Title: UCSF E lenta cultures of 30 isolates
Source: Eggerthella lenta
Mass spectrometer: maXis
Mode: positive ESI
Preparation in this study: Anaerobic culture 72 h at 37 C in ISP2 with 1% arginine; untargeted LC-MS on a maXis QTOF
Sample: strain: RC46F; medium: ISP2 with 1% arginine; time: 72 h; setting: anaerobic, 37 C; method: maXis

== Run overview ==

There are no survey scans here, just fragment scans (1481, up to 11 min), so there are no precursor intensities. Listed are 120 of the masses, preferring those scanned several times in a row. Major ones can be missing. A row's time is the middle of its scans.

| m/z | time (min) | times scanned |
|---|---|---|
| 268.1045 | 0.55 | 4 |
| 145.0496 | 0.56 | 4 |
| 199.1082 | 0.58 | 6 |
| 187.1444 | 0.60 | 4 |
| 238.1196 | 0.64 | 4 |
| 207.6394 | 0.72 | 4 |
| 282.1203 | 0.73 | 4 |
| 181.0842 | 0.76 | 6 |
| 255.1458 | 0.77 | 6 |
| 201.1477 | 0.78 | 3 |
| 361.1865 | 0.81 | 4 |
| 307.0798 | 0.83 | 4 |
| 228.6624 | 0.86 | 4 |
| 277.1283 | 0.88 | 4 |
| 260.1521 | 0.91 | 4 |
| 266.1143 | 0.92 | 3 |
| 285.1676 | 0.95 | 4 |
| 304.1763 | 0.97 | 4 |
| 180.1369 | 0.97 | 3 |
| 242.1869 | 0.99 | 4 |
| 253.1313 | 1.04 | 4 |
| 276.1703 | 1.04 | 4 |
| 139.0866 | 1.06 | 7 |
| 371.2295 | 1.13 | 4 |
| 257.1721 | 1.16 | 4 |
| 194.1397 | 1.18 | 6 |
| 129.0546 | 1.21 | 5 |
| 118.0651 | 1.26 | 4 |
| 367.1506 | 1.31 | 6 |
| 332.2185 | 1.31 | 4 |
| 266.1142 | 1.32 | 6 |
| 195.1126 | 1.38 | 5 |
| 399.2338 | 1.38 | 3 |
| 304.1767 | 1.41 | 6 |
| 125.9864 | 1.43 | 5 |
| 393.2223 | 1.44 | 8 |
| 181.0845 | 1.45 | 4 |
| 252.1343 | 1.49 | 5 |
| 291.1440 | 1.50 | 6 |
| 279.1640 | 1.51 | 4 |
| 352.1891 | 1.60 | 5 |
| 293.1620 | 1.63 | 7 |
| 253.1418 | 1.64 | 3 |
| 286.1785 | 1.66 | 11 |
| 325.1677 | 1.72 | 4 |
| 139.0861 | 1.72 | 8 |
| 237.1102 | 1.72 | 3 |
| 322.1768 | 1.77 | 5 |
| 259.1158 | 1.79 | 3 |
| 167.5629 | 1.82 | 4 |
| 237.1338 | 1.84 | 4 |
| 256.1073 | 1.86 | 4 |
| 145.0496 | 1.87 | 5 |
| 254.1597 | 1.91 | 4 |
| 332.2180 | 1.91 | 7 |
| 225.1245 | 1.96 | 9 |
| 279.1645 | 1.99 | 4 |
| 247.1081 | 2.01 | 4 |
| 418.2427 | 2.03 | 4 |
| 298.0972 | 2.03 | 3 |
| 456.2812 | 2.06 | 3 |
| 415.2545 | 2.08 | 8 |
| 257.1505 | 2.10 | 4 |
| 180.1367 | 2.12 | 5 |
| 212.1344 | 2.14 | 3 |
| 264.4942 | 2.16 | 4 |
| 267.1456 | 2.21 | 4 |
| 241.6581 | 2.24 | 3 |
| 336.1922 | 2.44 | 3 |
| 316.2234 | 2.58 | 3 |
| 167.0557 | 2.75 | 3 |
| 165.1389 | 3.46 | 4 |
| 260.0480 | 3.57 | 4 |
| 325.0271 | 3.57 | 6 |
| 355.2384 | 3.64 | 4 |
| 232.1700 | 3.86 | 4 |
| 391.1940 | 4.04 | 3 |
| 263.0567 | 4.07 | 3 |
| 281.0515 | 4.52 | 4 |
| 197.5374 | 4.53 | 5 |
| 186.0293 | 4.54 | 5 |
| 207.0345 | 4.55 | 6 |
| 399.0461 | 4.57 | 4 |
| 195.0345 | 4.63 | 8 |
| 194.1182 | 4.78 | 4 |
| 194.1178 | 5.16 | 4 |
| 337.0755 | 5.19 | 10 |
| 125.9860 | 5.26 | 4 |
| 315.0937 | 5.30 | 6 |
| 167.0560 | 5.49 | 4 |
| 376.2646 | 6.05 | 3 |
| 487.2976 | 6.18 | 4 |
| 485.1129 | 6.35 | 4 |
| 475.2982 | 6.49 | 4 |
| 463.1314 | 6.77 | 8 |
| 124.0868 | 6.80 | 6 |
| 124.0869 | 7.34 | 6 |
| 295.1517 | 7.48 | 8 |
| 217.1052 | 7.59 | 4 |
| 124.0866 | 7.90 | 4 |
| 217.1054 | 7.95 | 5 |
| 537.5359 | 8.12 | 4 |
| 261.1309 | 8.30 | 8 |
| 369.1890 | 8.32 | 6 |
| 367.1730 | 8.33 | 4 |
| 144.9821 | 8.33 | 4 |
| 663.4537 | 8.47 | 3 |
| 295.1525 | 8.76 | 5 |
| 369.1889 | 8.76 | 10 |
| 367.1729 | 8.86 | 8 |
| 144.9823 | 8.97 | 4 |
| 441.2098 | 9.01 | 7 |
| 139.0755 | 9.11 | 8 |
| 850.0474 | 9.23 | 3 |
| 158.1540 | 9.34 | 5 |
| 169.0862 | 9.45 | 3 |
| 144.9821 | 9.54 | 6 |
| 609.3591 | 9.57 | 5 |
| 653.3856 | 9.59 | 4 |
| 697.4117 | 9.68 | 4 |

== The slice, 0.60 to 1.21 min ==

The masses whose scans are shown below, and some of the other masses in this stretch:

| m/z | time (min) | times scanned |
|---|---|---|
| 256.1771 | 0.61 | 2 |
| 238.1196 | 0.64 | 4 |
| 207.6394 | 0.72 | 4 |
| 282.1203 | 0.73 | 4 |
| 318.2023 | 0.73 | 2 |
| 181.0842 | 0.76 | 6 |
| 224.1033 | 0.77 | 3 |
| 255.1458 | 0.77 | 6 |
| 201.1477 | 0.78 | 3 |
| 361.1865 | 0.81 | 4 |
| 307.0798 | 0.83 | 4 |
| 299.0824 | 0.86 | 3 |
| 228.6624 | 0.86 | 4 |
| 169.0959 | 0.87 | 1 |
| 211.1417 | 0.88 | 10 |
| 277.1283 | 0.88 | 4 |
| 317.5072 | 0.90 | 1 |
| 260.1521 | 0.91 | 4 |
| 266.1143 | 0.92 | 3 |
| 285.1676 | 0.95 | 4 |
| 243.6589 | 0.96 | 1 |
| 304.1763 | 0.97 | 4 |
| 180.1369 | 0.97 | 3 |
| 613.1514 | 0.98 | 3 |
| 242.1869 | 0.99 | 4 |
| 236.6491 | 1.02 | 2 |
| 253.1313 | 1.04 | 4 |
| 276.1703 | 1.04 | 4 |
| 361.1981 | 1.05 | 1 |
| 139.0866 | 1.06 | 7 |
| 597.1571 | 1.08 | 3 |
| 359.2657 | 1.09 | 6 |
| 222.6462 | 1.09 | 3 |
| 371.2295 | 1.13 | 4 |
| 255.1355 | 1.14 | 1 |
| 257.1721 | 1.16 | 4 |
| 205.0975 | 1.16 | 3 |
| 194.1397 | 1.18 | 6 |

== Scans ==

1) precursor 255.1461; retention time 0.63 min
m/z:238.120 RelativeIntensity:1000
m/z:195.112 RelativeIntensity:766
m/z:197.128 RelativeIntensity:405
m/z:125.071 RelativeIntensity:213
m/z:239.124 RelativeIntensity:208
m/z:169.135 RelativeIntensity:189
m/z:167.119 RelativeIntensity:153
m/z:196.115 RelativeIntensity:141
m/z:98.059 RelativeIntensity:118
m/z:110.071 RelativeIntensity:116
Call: Best ion formula, uncertain: C11H19N4O3+.
Annotated peaks:
- 110.071 C5H8N3+
- 125.071 C6H9N2O+
- 167.119 C9H15N2O+
- 169.135 C9H17N2O+
- 195.112 C10H15N2O2+
- 197.128 C10H17N2O2+
- 238.120 C11H16N3O3+

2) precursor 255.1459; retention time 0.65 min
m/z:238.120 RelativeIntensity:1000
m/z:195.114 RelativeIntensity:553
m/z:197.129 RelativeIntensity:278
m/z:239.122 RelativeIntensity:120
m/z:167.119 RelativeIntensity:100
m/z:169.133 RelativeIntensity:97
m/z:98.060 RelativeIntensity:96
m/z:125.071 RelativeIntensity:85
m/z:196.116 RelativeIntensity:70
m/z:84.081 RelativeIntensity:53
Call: Best ion formula, uncertain: C11H19N4O3+.
Annotated peaks:
- 84.081 C5H10N+
- 98.060 C5H8NO+
- 125.071 C6H9N2O+
- 167.119 C9H15N2O+
- 169.133 C9H17N2O+
- 195.114 C10H15N2O2+
- 197.129 C10H17N2O2+
- 238.120 C11H16N3O3+

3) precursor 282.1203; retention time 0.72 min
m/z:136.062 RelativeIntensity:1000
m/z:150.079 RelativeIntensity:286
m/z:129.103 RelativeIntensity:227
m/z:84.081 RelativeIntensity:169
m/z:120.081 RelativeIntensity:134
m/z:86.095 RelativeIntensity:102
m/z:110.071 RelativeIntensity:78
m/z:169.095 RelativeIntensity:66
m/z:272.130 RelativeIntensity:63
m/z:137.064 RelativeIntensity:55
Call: Likely formula C11H15N5O4 ([M+H]+, ion C11H16N5O4+).
Annotated peaks:
- 84.081 C5H10N+
- 110.071 C5H8N3+
- 120.081 C8H10N+
- 129.103 C6H13N2O+
- 136.062 C5H6N5+
- 150.079 C8H10N2O+•

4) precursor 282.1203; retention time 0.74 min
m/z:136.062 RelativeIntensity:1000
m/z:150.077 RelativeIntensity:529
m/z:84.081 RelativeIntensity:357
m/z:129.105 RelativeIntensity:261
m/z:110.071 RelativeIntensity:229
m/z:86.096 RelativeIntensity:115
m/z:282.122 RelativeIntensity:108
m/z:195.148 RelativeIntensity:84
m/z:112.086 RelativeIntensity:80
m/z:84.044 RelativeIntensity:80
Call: The ion is C11H16N5O4+.
Annotated peaks:
- 84.044 C4H6NO+
- 84.081 C5H10N+
- 86.096 C5H12N+
- 110.071 C5H8N3+
- 136.062 C5H6N5+
- 150.077 C5H12NO4+
- 282.122 C11H16N5O4+ precursor

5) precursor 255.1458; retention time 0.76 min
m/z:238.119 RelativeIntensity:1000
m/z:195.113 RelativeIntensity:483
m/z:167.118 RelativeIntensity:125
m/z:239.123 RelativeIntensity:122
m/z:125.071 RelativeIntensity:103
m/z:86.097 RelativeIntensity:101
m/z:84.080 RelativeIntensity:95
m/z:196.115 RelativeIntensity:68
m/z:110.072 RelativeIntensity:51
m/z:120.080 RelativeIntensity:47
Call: Likely formula C11H18N4O3 ([M+H]+, ion C11H19N4O3+).
Annotated peaks:
- 86.097 C5H12N+
- 110.072 C5H8N3+
- 125.071 C6H9N2O+
- 167.118 C9H15N2O+
- 195.113 C10H15N2O2+
- 238.119 C11H16N3O3+
Ranked candidates for C11H18N4O3 [M+H]+:
- NC(=O)NCCCC1NC(=O)C2CCCN2C1=O (in silico) 22%
- other 78%

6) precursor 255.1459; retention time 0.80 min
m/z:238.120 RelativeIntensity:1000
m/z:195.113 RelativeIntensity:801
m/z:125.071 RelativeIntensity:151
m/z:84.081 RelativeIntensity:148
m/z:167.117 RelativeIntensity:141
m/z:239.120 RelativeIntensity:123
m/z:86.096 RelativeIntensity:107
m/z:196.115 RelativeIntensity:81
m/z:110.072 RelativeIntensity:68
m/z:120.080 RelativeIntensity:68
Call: Best ion formula, uncertain: C11H19N4O3+.
Annotated peaks:
- 84.081 C5H10N+
- 86.096 C5H12N+
- 110.072 C5H8N3+
- 125.071 C6H9N2O+
- 195.113 C10H15N2O2+
- 238.120 C11H16N3O3+

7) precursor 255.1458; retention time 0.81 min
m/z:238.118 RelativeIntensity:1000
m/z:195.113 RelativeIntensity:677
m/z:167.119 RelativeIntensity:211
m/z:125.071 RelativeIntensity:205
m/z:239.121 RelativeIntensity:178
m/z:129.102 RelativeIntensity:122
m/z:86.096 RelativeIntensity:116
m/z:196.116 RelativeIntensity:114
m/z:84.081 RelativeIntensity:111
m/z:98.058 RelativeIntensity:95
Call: Best ion formula, uncertain: C11H19N4O3+.
Annotated peaks:
- 84.081 C5H10N+
- 86.096 C5H12N+
- 125.071 C6H9N2O+
- 129.102 C6H13N2O+
- 167.119 C9H15N2O+
- 195.113 C10H15N2O2+
- 238.118 C11H16N3O3+

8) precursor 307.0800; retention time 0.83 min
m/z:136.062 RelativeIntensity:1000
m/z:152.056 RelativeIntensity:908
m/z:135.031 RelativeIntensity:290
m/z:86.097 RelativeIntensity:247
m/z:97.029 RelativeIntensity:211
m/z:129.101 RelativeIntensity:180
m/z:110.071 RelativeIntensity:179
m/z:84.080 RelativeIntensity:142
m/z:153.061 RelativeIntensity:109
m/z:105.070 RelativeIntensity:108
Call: By mass alone: 110.071 C5H8N3+, 105.070 C8H9+, 86.097 C5H12N+, 84.080 C5H10N+. Possible markers: 110.071 (histidine immonium), 86.097 (leucine or isoleucine immonium).

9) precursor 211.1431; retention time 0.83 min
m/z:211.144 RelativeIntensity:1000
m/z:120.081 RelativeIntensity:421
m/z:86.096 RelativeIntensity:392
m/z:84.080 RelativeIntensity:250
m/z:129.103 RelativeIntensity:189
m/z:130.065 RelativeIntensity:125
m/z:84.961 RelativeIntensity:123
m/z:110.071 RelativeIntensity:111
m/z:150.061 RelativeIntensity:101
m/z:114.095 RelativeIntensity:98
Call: Best ion formula, uncertain: C11H19N2O2+. A better scan would help confirm this.

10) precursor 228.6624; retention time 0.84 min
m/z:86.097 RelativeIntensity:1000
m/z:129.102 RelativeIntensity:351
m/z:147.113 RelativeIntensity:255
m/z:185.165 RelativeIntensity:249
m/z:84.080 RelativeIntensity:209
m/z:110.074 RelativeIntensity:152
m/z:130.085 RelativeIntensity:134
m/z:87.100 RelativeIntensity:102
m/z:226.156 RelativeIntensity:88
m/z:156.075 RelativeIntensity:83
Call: Unassigned.

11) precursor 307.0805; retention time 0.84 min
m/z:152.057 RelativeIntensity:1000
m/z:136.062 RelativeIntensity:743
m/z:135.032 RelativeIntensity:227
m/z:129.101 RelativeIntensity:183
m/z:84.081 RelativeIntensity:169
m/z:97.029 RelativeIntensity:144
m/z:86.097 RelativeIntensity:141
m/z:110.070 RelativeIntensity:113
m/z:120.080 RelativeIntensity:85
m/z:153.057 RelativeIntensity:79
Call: By mass alone: 120.080 C8H10N+, 86.097 C5H12N+, 84.081 C5H10N+. Possible markers: 84.081 (lysine or pipecolate immonium).

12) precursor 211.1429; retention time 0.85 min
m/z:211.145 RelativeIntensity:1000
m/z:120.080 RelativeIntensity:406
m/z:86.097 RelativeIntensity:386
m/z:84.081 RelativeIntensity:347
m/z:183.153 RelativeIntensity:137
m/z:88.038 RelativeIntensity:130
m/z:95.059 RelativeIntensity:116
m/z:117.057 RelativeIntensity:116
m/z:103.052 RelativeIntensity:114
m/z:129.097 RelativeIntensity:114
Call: Precursor loses C3H9NO2 to 120.080. By mass alone: 86.097 C5H12N+, 84.081 C5H10N+. Possible markers: 86.097 (leucine or isoleucine immonium), 84.081 (lysine or pipecolate immonium).

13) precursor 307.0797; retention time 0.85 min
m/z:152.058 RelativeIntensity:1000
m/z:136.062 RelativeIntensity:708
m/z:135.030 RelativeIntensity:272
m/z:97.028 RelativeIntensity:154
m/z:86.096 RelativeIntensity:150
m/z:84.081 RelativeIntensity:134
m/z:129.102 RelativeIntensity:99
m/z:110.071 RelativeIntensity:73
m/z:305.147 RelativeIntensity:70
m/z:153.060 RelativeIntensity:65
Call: By mass alone: 86.096 C5H12N+, 84.081 C5H10N+.

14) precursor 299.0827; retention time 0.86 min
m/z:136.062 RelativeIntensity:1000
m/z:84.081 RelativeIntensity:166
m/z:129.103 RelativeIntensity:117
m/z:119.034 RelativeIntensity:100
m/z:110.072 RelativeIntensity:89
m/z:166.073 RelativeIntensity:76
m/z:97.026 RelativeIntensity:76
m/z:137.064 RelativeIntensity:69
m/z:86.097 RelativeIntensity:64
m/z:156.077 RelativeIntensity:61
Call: Best ion formula, uncertain: C11H15N4O4S+. The call may need more than this one scan.

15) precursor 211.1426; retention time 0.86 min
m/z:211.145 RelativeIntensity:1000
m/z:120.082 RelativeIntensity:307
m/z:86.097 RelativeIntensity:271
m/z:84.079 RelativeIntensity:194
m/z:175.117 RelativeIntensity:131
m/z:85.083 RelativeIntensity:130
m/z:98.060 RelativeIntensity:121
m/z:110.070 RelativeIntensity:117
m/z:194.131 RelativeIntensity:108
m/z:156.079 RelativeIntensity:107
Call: By mass alone: 86.097 C5H12N+. Possible markers: 86.097 (leucine or isoleucine immonium).

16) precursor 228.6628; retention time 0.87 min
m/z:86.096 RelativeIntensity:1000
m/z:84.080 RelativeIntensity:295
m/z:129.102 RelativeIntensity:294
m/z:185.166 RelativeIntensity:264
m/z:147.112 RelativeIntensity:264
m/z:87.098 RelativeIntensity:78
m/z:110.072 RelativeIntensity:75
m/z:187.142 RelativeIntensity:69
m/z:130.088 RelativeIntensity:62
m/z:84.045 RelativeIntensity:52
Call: Not annotated.

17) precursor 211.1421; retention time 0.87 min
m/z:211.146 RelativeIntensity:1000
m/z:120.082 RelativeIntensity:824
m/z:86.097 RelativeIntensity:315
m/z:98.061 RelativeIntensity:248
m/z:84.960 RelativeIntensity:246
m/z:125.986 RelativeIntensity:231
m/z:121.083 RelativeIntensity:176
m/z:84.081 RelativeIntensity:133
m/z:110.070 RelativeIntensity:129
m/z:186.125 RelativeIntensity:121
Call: By mass alone: 86.097 C5H12N+, 84.081 C5H10N+. Possible markers: 86.097 (leucine or isoleucine immonium), 84.081 (lysine or pipecolate immonium).

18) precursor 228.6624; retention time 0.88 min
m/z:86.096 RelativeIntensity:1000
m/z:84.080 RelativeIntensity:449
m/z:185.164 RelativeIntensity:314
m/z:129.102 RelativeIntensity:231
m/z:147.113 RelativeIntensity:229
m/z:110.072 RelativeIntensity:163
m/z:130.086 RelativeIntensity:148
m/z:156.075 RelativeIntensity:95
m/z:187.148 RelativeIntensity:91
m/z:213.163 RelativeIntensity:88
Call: No confident match or formula.

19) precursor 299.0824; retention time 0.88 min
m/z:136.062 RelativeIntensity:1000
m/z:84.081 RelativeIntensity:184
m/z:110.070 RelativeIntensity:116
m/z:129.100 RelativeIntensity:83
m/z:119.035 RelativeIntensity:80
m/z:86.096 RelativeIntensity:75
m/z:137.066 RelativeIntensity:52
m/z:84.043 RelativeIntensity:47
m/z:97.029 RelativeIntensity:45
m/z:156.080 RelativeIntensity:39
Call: Best ion formula, uncertain: C11H15N4O4S+. The call may need more than this one scan.

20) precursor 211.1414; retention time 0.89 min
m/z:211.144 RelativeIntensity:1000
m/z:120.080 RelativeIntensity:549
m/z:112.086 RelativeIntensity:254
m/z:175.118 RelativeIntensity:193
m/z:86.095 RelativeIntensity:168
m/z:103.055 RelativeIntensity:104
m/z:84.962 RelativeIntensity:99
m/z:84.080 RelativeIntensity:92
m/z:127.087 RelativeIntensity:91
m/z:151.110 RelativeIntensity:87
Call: By mass alone: 84.080 C5H10N+. Possible markers: 84.080 (lysine or pipecolate immonium).

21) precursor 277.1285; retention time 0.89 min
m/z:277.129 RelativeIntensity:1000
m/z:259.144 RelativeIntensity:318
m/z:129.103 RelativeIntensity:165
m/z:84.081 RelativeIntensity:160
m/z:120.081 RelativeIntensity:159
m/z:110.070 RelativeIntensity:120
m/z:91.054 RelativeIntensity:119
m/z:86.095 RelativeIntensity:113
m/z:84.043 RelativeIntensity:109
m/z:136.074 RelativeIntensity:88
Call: Best ion formula, uncertain: C11H18N4NaO3+. Another ion of the same compound would help confirm this.
Annotated peaks:
- 84.043 C2H7NNaO+
- 84.081 C5H10N+
- 91.054 C7H7+
- 110.070 C3H9N3Na+
- 120.081 C8H10N+
- 129.103 C6H13N2O+
- 136.074 C6H11NNaO+
- 277.129 C11H18N4NaO3+ precursor

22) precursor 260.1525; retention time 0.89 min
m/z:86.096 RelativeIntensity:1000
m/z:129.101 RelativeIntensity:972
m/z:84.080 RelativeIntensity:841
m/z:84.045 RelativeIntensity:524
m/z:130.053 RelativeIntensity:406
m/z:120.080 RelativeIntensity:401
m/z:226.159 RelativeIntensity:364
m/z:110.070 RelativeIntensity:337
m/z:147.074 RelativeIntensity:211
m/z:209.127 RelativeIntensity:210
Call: Tentatively 1,N6-Hydroxy-epoxyoctenal-adenine, CCCCCC(O)c1cnc2c3[nH]cnc3ncn12 or a related isomer (C13H17N5O, [M+H]+). The call may need more than this one scan.
Annotated peaks:
- 84.045 C4H6NO+
- 84.080 C5H10N+
- 86.096 C5H12N+
- 110.070 C5H8N3+
- 130.053 C8H6N2+•
- 209.127 C9H15N5O+•
Ranked candidates for C13H17N5O [M+H]+:
- 1,N6-Hydroxy-epoxyoctenal-adenine, CCCCCC(O)c1cnc2c3[nH]cnc3ncn12 38%
- other 62%

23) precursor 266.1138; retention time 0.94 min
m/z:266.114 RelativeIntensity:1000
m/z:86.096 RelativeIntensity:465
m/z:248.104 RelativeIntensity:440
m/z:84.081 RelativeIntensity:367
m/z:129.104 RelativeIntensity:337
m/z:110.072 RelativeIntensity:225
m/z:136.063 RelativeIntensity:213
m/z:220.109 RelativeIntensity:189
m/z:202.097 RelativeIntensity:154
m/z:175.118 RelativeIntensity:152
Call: Best ion formula, uncertain: C12H16N3O4+.
Annotated peaks:
- 84.081 C5H10N+
- 86.096 C5H12N+
- 110.072 C5H8N3+
- 136.063 C7H8N2O+•
- 202.097 C11H12N3O+
- 220.109 C11H14N3O2+
- 248.104 C12H14N3O3+
- 266.114 C12H16N3O4+ precursor
Ranked candidates for C12H15N3O4 [M+H]+:
- O=C(O)C(Cc1cnc[nH]1)NCc1ccc(CO)o1 19%
- other 81%

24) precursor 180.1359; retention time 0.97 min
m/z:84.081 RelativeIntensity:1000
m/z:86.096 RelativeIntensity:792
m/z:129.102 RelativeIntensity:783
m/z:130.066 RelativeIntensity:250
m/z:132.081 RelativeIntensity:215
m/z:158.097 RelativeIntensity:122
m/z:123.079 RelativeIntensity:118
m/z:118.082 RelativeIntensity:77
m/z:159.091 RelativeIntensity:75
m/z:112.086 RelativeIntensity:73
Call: By mass alone: 86.096 C5H12N+, 84.081 C5H10N+. Possible markers: 86.096 (leucine or isoleucine immonium), 84.081 (lysine or pipecolate immonium).

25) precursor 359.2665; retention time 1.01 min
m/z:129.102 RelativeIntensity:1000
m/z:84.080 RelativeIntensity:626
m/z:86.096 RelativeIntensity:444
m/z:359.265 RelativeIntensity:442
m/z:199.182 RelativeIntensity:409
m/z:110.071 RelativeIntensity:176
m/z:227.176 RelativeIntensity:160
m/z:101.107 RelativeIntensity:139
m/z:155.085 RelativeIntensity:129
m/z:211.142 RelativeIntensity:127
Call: Best ion formula, uncertain: C17H35N4O4+.
Annotated peaks:
- 84.080 C5H10N+
- 86.096 C5H12N+
- 101.107 C5H13N2+
- 110.071 C5H8N3+
- 129.102 C6H13N2O+
- 155.085 C12H11+
- 199.182 C11H23N2O+
- 227.176 C12H23N2O2+
- 359.265 C17H35N4O4+ precursor
Ranked candidates for C17H34N4O4 [M+H]+:
- Lys-Val-Leu, CC(C)CC(NC(=O)C(NC(=O)C(N)CCCCN)C(C)C)C(=O)O 14%
- Lys-Ile-Val, CCC(C)C(NC(=O)C(N)CCCCN)C(=O)NC(C(=O)O)C(C)C 8%
- Lys-Val-Ile, CCC(C)C(NC(=O)C(NC(=O)C(N)CCCCN)C(C)C)C(=O)O 6%
- CCCC(NC(=O)C(N)CCCCN)C(=O)NC(CC(C)C)C(=O)O (in silico) 3%
- other 69%

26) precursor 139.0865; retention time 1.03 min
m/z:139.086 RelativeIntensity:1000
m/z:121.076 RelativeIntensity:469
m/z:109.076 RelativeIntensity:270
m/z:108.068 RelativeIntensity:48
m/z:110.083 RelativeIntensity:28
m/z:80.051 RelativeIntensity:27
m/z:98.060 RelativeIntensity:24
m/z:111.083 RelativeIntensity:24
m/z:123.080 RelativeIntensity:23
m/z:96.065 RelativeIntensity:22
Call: Likely formula C7H10N2O ([M+H]+, ion C7H11N2O+).
Annotated peaks:
- 98.060 C5H8NO+
- 108.068 C6H8N2+•
- 109.076 C6H9N2+
- 121.076 C7H9N2+
- 139.086 C7H11N2O+ precursor
Ranked candidates for C7H10N2O [M+H]+:
- 2-(3-methylpyrazin-2-yl)ethanol, Cc1nccnc1CCO 30%
- 2-(6-methylpyrazin-2-yl)ethanol, Cc1cncc(CCO)n1 21%
- 2-(5-methylpyrazin-2-yl)ethanol, Cc1cnc(CCO)cn1 5%
- 3-(2-methyl-1H-imidazol-5-yl)prop-2-en-1-ol, Cc1ncc(C=CCO)[nH]1 3%
- other 41%

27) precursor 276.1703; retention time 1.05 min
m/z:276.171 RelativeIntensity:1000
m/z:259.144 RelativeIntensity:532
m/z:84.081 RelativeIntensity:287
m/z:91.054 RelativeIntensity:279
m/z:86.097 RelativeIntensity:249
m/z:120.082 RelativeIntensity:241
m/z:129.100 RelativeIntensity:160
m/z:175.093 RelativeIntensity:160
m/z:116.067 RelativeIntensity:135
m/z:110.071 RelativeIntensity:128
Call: The ion is C15H22N3O2+.
Annotated peaks:
- 84.081 C5H10N+
- 86.097 C5H12N+
- 91.054 C7H7+
- 110.071 C5H8N3+
- 120.082 C8H10N+
- 259.144 C15H19N2O2+
- 276.171 C15H22N3O2+ precursor
Ranked candidates for C15H21N3O2 [M+H]+:
- 3-(4-aminobutyl)-6-benzylpiperazine-2,5-dione, NCCCCC1NC(=O)C(Cc2ccccc2)NC1=O 41%
- other 59%

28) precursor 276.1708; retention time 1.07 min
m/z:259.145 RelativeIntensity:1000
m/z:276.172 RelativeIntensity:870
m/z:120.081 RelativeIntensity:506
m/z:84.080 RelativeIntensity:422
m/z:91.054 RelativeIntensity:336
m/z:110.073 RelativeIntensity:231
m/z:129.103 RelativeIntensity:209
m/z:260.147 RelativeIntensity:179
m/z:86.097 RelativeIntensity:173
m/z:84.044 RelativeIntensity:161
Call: The ion is C15H22N3O2+.
Annotated peaks:
- 84.044 C4H6NO+
- 84.080 C5H10N+
- 86.097 C5H12N+
- 91.054 C7H7+
- 120.081 C8H10N+
- 129.103 C6H13N2O+
- 259.145 C15H19N2O2+
- 276.172 C15H22N3O2+ precursor
Ranked candidates for C15H21N3O2 [M+H]+:
- 3-(4-aminobutyl)-6-benzylpiperazine-2,5-dione, NCCCCC1NC(=O)C(Cc2ccccc2)NC1=O 41%
- other 59%

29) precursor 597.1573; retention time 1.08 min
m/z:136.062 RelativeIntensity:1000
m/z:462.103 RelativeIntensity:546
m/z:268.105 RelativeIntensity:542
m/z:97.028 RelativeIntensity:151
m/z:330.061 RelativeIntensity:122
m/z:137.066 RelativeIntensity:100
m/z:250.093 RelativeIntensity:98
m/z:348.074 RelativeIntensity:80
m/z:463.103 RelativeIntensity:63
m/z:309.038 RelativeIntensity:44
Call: Likely formula C20H25N10O10P ([M+H]+, ion C20H26N10O10P+).
Annotated peaks:
- 97.028 C5H5O2+
- 136.062 C5H6N5+
Ranked candidates for C20H25N10O10P [M+H]+:
- Nc1ncnc2c1ncn2C1OC(COP(=O)(O)OC2C(CO)OC(n3cnc4c(N)ncnc43)C2O)C(O)C1O 46%
- Nc1ncnc2c1ncn2C1OC(COP(=O)(O)OC2C(O)C(CO)OC2n2cnc3c(N)ncnc32)C(O)C1O 18%
- Nc1ncnc2c1ncn2C1OC(COP(=O)(O)OCC2OC(n3cnc4c(N)ncnc43)C(O)C2O)C(O)C1O 3%
- Nc1ncnc2c1ncn2C1OC(CO)C(OP(=O)(O)OC2C(CO)OC(n3cnc4c(N)ncnc43)C2O)C1O 3%
- other 30%

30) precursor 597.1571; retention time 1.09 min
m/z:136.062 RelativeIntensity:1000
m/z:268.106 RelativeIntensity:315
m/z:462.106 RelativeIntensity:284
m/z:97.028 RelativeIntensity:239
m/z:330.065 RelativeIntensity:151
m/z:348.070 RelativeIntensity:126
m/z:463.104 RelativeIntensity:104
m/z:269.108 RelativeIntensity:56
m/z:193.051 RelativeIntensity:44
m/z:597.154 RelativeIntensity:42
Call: Likely formula C20H25N10O10P ([M+H]+, ion C20H26N10O10P+).
Annotated peaks:
- 97.028 C5H5O2+
- 136.062 C5H6N5+
- 597.154 C20H26N10O10P+ precursor
Ranked candidates for C20H25N10O10P [M+H]+:
- Nc1ncnc2c1ncn2C1OC(COP(=O)(O)OC2C(CO)OC(n3cnc4c(N)ncnc43)C2O)C(O)C1O 46%
- Nc1ncnc2c1ncn2C1OC(COP(=O)(O)OC2C(O)C(CO)OC2n2cnc3c(N)ncnc32)C(O)C1O 18%
- Nc1ncnc2c1ncn2C1OC(COP(=O)(O)OCC2OC(n3cnc4c(N)ncnc43)C(O)C2O)C(O)C1O 3%
- Nc1ncnc2c1ncn2C1OC(CO)C(OP(=O)(O)OC2C(CO)OC(n3cnc4c(N)ncnc43)C2O)C1O 3%
- other 30%

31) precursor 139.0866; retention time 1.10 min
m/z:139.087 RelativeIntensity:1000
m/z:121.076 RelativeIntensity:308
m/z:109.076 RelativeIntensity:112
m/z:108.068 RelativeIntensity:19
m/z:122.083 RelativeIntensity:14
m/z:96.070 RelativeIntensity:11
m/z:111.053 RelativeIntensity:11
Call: Likely formula C7H10N2O ([M+H]+, ion C7H11N2O+).
Annotated peaks:
- 109.076 C6H9N2+
- 121.076 C7H9N2+
- 139.087 C7H11N2O+ precursor
Ranked candidates for C7H10N2O [M+H]+:
- 2-(3-methylpyrazin-2-yl)ethanol, Cc1nccnc1CCO 30%
- 2-(6-methylpyrazin-2-yl)ethanol, Cc1cncc(CCO)n1 21%
- 2-(5-methylpyrazin-2-yl)ethanol, Cc1cnc(CCO)cn1 5%
- 3-(2-methyl-1H-imidazol-5-yl)prop-2-en-1-ol, Cc1ncc(C=CCO)[nH]1 3%
- other 41%

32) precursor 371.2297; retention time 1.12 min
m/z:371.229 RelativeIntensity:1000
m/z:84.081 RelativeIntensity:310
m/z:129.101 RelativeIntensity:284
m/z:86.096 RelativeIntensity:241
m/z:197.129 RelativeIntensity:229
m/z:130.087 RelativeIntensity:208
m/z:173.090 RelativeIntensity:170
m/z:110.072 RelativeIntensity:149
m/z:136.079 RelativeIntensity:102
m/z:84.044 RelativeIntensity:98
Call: The ion is C17H31N4O5+.
Annotated peaks:
- 84.044 C4H6NO+
- 84.081 C5H10N+
- 86.096 C5H12N+
- 130.087 C6H12NO2+
- 197.129 C10H17N2O2+
- 371.229 C17H31N4O5+ precursor

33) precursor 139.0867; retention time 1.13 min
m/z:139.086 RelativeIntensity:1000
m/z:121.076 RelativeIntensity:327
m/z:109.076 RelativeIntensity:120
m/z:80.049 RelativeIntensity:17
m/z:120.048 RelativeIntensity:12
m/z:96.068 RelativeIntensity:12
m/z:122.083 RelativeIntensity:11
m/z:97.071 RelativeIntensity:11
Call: Likely formula C7H10N2O ([M+H]+, ion C7H11N2O+).
Annotated peaks:
- 80.049 C5H6N+
- 109.076 C6H9N2+
- 121.076 C7H9N2+
- 139.086 C7H11N2O+ precursor
Ranked candidates for C7H10N2O [M+H]+:
- 2-(3-methylpyrazin-2-yl)ethanol, Cc1nccnc1CCO 30%
- 2-(6-methylpyrazin-2-yl)ethanol, Cc1cncc(CCO)n1 21%
- 2-(5-methylpyrazin-2-yl)ethanol, Cc1cnc(CCO)cn1 5%
- 3-(2-methyl-1H-imidazol-5-yl)prop-2-en-1-ol, Cc1ncc(C=CCO)[nH]1 3%
- other 41%

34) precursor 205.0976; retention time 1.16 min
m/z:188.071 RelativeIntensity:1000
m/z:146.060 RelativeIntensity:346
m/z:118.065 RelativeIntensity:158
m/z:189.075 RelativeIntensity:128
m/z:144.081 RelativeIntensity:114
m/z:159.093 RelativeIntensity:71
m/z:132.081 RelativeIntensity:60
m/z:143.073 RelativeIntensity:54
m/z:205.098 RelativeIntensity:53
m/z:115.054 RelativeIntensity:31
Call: [M+H]+ of Tryptophan (C11H12N2O2); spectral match. NC(Cc1c[nH]c2ccccc12)C(=O)O Ambiguous: O=C(O)CNCc1c[nH]c2ccccc12 fits too.
Annotated peaks:
- 115.054 C9H7+
- 118.065 C8H8N+
- 132.081 C9H10N+
- 144.081 C10H10N+
- 146.060 C9H8NO+
- 159.093 C10H11N2+
- 188.071 C11H10NO2+
- 205.098 C11H13N2O2+ precursor

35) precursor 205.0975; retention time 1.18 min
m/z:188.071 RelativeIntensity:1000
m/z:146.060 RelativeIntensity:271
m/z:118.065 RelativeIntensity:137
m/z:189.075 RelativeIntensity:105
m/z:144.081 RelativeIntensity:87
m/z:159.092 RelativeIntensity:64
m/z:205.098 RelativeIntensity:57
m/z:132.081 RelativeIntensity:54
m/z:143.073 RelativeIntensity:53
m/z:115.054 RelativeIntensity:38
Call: [M+H]+ of Tryptophan (C11H12N2O2); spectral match. NC(Cc1c[nH]c2ccccc12)C(=O)O The isomer O=C(O)CNCc1c[nH]c2ccccc12 fits about as well.
Annotated peaks:
- 115.054 C9H7+
- 118.065 C8H8N+
- 132.081 C9H10N+
- 144.081 C10H10N+
- 146.060 C9H8NO+
- 159.092 C10H11N2+
- 188.071 C11H10NO2+
- 205.098 C11H13N2O2+ precursor

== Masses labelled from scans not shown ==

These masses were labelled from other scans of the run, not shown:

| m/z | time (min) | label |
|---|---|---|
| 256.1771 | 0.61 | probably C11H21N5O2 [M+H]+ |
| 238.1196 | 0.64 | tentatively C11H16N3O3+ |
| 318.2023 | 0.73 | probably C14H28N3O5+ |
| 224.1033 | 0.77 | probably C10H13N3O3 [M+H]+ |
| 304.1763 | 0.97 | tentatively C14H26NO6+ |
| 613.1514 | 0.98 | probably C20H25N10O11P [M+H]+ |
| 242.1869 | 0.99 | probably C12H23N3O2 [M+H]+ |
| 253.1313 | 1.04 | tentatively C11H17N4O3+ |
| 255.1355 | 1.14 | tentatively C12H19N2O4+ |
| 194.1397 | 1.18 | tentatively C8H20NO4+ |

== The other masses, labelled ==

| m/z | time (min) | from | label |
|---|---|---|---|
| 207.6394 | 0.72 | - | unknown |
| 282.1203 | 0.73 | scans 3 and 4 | probably C11H15N5O4 [M+H]+ |
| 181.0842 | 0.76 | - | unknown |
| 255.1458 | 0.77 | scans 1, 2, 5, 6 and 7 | probably C11H18N4O3 [M+H]+ |
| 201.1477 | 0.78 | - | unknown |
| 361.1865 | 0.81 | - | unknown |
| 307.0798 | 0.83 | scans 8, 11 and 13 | unknown |
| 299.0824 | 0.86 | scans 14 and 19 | tentatively C11H15N4O4S+ |
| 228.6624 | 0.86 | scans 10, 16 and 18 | unknown |
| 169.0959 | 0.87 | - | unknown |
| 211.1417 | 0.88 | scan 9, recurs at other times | tentatively C11H19N2O2+ (perhaps background, or a peak's tail) |
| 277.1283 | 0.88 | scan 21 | tentatively C11H18N4NaO3+ |
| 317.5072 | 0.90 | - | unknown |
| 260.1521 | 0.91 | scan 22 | tentatively 1,N6-Hydroxy-epoxyoctenal-adenine or an isomer, C13H17N5O [M+H]+ |
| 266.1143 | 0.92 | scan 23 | tentatively C12H16N3O4+ |
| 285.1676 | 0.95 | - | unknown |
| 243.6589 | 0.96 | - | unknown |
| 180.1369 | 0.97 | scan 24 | unknown |
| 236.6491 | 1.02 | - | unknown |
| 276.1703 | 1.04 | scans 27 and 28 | C15H22N3O2+ |
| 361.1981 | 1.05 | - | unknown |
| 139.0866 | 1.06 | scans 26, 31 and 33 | probably C7H10N2O [M+H]+ |
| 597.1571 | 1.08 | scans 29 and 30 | probably C20H25N10O10P [M+H]+ |
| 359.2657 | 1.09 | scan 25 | tentatively C17H35N4O4+ |
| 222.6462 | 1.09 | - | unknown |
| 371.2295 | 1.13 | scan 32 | C17H31N4O5+ |
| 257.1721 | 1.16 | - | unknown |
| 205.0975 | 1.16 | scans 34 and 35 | putatively Tryptophan or an isomer, C11H12N2O2 [M+H]+ |